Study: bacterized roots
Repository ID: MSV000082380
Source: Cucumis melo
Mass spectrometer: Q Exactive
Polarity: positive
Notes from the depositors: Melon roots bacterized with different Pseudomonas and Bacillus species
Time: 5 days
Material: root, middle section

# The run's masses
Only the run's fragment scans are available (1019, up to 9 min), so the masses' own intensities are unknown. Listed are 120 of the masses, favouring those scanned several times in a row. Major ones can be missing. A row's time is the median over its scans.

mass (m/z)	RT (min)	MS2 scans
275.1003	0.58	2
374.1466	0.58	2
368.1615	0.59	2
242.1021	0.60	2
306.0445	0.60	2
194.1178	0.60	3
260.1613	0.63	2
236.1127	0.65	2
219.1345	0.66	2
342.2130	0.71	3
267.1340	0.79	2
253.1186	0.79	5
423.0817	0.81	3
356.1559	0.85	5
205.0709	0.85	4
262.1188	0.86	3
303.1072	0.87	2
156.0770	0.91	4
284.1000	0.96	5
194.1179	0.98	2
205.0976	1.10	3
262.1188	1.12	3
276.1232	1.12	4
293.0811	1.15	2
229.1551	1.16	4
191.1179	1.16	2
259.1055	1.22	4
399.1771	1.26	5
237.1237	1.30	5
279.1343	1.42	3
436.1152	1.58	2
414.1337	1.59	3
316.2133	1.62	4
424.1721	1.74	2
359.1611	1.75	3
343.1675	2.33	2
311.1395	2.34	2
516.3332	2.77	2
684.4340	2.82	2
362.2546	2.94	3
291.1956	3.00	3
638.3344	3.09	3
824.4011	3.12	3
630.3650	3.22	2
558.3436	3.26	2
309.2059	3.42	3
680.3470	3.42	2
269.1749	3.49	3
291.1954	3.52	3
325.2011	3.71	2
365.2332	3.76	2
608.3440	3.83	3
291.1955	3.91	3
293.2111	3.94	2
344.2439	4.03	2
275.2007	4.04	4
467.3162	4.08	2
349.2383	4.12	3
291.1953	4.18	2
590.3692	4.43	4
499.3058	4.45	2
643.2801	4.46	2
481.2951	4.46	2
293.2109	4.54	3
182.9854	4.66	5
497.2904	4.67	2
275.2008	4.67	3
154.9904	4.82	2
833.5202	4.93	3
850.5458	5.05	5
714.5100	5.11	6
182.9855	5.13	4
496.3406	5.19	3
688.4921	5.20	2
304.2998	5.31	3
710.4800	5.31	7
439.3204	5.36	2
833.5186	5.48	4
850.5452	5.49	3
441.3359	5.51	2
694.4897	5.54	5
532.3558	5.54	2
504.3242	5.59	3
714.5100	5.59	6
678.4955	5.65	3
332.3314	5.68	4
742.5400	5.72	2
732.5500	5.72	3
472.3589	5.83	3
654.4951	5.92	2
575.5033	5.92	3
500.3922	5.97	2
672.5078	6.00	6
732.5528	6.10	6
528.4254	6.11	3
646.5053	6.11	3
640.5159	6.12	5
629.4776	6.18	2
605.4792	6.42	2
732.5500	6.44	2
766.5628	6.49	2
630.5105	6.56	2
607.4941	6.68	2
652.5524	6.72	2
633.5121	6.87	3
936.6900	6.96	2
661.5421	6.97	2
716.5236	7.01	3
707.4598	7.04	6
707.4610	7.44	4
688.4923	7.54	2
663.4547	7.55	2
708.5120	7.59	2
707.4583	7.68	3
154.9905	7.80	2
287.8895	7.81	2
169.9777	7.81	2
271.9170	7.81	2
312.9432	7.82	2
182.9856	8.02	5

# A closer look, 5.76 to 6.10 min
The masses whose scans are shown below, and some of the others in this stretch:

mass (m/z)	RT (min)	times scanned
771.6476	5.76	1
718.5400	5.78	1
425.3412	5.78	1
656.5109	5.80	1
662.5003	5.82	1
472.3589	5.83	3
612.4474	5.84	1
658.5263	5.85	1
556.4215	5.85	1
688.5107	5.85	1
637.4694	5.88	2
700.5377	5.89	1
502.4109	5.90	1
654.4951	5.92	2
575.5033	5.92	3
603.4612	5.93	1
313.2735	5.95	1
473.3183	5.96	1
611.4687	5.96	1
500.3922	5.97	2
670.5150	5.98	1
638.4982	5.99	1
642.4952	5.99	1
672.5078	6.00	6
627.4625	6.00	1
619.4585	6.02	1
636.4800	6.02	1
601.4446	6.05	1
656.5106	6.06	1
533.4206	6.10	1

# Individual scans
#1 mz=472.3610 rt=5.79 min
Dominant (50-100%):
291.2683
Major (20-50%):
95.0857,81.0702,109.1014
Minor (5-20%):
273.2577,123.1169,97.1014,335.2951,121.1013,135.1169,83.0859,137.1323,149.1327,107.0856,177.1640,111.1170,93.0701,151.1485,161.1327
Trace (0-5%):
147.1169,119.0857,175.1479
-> Ion C26H50NO6+, likely [M+NH4]+ of C26H46O6; structure open.

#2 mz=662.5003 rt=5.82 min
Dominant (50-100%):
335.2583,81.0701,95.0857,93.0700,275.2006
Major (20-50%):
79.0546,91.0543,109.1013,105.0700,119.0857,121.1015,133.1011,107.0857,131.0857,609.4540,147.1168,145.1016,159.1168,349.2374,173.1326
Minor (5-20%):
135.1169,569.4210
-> Tentative composition C39H68NO7+.

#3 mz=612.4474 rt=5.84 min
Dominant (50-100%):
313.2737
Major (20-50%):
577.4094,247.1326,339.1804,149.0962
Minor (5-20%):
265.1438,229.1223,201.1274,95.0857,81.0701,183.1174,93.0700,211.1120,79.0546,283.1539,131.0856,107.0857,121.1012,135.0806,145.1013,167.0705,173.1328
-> Ion C34H62NO8+, likely [M+NH4]+ of C34H58O8; structure open.

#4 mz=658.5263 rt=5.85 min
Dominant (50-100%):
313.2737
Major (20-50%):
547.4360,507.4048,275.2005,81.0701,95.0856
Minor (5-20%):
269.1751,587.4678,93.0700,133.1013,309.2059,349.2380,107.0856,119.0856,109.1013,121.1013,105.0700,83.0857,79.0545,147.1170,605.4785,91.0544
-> Ion C37H72NO8+, likely [M+NH4]+ of C37H68O8; structure open.

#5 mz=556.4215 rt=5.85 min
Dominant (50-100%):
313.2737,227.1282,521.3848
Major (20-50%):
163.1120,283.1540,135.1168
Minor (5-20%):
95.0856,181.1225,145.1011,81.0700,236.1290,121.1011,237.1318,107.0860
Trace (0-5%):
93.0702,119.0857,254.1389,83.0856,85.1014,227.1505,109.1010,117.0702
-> Ion C31H58NO7+, likely [M+NH4]+ of C31H54O7; structure open. Class: Glycerolipids.

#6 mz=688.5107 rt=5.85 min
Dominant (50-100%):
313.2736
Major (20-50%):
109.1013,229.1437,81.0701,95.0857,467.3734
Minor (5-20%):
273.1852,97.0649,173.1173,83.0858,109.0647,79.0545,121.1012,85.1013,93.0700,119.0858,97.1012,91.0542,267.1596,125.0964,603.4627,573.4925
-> By mass alone: 109.1013 C8H13+, 97.0649 C6H9O+, 95.0857 C7H11+, 83.0858 C6H11+, 81.0701 C6H9+.

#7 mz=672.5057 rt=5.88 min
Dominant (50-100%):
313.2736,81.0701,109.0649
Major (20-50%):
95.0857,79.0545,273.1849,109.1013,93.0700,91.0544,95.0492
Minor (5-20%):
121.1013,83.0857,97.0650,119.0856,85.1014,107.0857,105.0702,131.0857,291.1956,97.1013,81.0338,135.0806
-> Ion C37H70NO9+, likely [M+NH4]+ of C37H66O9; structure open.

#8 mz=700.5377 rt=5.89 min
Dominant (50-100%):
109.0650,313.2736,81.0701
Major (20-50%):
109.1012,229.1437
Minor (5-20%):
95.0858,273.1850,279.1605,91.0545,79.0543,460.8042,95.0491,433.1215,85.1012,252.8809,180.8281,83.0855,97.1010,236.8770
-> Tentative formulas, best first: C39H74NO9+ 0.73. The first would be C39H73NO9 as [M+H]+. By mass alone: 109.1012 C8H13+, 109.0650 C7H9O+, 95.0858 C7H11+, 91.0545 C7H7+, 81.0701 C6H9+.

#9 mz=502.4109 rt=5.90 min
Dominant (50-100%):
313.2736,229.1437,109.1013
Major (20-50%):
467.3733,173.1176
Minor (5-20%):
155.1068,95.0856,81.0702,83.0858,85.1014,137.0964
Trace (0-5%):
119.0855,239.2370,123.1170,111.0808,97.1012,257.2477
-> Tentative composition C28H56NO6+.

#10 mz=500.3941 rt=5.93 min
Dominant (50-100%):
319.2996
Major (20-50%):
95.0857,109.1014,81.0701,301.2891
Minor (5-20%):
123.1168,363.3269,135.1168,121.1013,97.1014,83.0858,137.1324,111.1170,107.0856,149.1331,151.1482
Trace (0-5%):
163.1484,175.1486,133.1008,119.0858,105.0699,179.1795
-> Ion C28H54NO6+, likely [M+NH4]+ of C28H50O6; structure open.

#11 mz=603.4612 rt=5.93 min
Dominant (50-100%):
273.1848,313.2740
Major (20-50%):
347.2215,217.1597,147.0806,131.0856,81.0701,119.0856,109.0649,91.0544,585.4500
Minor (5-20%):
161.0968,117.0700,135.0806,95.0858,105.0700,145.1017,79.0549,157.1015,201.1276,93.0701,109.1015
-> Tentative composition C37H63O6+.

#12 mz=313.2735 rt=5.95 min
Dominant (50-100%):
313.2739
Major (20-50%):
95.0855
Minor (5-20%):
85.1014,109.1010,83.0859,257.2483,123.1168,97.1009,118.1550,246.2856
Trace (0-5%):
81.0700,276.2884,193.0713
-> Composition C19H37O3+; not identified further. Class: Glycerolipids. May be an in-source fragment.

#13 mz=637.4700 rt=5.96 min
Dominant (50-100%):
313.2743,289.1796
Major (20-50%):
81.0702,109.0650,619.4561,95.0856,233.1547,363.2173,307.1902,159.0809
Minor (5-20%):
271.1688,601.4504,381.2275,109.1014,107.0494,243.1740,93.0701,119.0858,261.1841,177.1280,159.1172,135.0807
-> Tentative composition C37H65O8+.

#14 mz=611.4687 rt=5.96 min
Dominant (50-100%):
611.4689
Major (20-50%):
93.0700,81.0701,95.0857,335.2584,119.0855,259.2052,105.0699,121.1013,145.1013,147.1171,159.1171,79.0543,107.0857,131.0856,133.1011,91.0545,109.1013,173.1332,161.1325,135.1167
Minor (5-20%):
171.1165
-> Composition C39H63O5+; not identified further.

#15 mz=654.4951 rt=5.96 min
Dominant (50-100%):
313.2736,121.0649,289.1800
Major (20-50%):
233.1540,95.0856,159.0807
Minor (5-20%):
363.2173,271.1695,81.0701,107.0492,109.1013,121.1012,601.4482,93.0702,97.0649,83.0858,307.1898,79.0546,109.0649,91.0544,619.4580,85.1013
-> Ion C37H68NO8+, likely [M+NH4]+ of C37H64O8; structure open.

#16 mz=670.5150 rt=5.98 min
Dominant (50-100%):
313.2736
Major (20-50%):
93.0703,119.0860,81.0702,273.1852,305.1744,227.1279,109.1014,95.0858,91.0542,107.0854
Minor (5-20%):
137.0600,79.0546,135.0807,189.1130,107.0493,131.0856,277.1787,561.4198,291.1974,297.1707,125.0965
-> Tentative formulas, best first: C40H68N3O5+ 0.12. By mass alone: 119.0860 C9H11+, 109.1014 C8H13+, 95.0858 C7H11+, 93.0703 C7H9+, 81.0702 C6H9+.

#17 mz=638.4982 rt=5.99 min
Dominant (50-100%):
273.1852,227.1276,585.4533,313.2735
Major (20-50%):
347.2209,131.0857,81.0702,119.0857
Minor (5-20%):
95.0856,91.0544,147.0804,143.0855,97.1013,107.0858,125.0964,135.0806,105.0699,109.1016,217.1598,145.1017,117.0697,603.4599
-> Tentative composition C37H68NO7+. Another ion of the same compound would help confirm this.

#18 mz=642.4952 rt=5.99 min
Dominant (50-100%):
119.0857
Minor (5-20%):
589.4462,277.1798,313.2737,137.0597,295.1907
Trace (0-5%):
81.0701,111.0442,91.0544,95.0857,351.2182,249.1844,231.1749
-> Tentative formulas, best first: C36H68NO8+ 0.82. By mass alone: 119.0857 C9H11+.

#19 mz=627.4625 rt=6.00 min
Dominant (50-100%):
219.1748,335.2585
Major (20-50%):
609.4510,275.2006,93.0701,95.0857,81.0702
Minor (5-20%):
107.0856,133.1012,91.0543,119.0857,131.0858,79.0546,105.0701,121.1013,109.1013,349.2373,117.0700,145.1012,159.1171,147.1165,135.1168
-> Tentative composition C39H63O6+.

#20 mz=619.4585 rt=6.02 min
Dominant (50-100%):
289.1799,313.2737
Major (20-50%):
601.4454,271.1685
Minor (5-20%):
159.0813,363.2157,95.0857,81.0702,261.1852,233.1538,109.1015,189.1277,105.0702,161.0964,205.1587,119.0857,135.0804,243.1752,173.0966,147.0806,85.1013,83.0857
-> Tentative composition C37H63O7+.

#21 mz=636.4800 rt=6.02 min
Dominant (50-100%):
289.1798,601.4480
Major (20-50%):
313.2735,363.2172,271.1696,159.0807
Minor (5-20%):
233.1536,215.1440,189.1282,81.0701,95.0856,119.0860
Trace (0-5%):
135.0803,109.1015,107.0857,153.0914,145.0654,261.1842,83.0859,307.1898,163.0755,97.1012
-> Tentative composition C37H66NO7+.

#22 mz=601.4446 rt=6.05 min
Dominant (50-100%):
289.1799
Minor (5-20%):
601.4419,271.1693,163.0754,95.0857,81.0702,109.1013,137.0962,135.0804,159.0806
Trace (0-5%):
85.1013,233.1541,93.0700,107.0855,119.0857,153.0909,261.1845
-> Tentative composition C37H61O6+. Another ion of the same compound would help confirm this.

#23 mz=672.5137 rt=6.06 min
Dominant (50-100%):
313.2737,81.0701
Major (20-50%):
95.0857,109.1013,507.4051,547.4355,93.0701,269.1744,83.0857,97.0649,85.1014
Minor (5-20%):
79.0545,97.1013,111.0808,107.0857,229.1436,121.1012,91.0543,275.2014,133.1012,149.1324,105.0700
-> By mass alone: 109.1013 C8H13+, 95.0857 C7H11+, 93.0701 C7H9+, 83.0857 C6H11+, 81.0701 C6H9+.

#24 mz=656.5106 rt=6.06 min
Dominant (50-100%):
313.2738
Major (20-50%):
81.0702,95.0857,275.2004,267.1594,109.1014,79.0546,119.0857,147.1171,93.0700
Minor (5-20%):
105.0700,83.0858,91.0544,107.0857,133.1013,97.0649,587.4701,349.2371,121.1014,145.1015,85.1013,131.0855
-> Tentative composition C37H70NO8+.
Ranked candidates for C37H66O8 [M+NH4]+:
- CCCCCCCCCCCCCCCC(=O)OCC(O)COC(=O)CC=CCC1C(O)CC(O)C1C=CC(O)CCCCC: 0.08
- Bullatalicin, CCCCCCCCCCC(O)C1CCC(C(O)CCC(O)C2CCC(CCCCCCCC(O)CC3=CC(C)OC3=O)O2)O1: 0.05
- not listed: 0.87

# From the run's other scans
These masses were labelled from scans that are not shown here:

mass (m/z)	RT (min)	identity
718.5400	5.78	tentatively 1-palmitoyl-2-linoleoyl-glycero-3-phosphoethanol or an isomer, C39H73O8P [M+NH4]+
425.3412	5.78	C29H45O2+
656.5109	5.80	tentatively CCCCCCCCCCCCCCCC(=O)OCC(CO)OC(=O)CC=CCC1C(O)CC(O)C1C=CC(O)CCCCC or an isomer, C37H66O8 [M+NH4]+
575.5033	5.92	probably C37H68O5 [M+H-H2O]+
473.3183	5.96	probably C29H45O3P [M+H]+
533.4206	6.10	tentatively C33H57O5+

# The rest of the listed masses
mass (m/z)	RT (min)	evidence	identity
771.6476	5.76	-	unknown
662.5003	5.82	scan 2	tentatively C39H68NO7+
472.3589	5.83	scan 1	probably C26H46O6 [M+NH4]+
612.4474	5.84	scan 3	probably C34H58O8 [M+NH4]+
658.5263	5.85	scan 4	probably C37H68O8 [M+NH4]+
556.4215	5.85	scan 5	probably C31H54O7 [M+NH4]+
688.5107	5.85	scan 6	unknown
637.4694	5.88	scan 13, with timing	probably [M+H]+ of the molecule that gives 654.4951 (C37H64O8)
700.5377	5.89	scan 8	unknown
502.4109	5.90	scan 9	tentatively C28H56NO6+
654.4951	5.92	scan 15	probably C37H64O8 [M+NH4]+
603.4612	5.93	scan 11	tentatively C37H63O6+
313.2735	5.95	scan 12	C19H37O3+
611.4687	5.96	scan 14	C39H63O5+
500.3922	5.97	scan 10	probably C28H50O6 [M+NH4]+
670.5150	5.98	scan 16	unknown
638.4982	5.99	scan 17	tentatively C37H68NO7+
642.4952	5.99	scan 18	unknown
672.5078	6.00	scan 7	probably C37H66O9 [M+NH4]+
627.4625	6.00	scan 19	tentatively C39H63O6+
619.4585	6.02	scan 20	tentatively C37H63O7+
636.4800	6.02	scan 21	tentatively C37H66NO7+
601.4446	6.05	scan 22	tentatively C37H61O6+
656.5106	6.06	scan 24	tentatively C37H70NO8+

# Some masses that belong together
- At 5.92 min, 2 masses probably come from one molecule, C37H64O8: 654.4951 [M+NH4]+ and 637.4694 [M+H]+.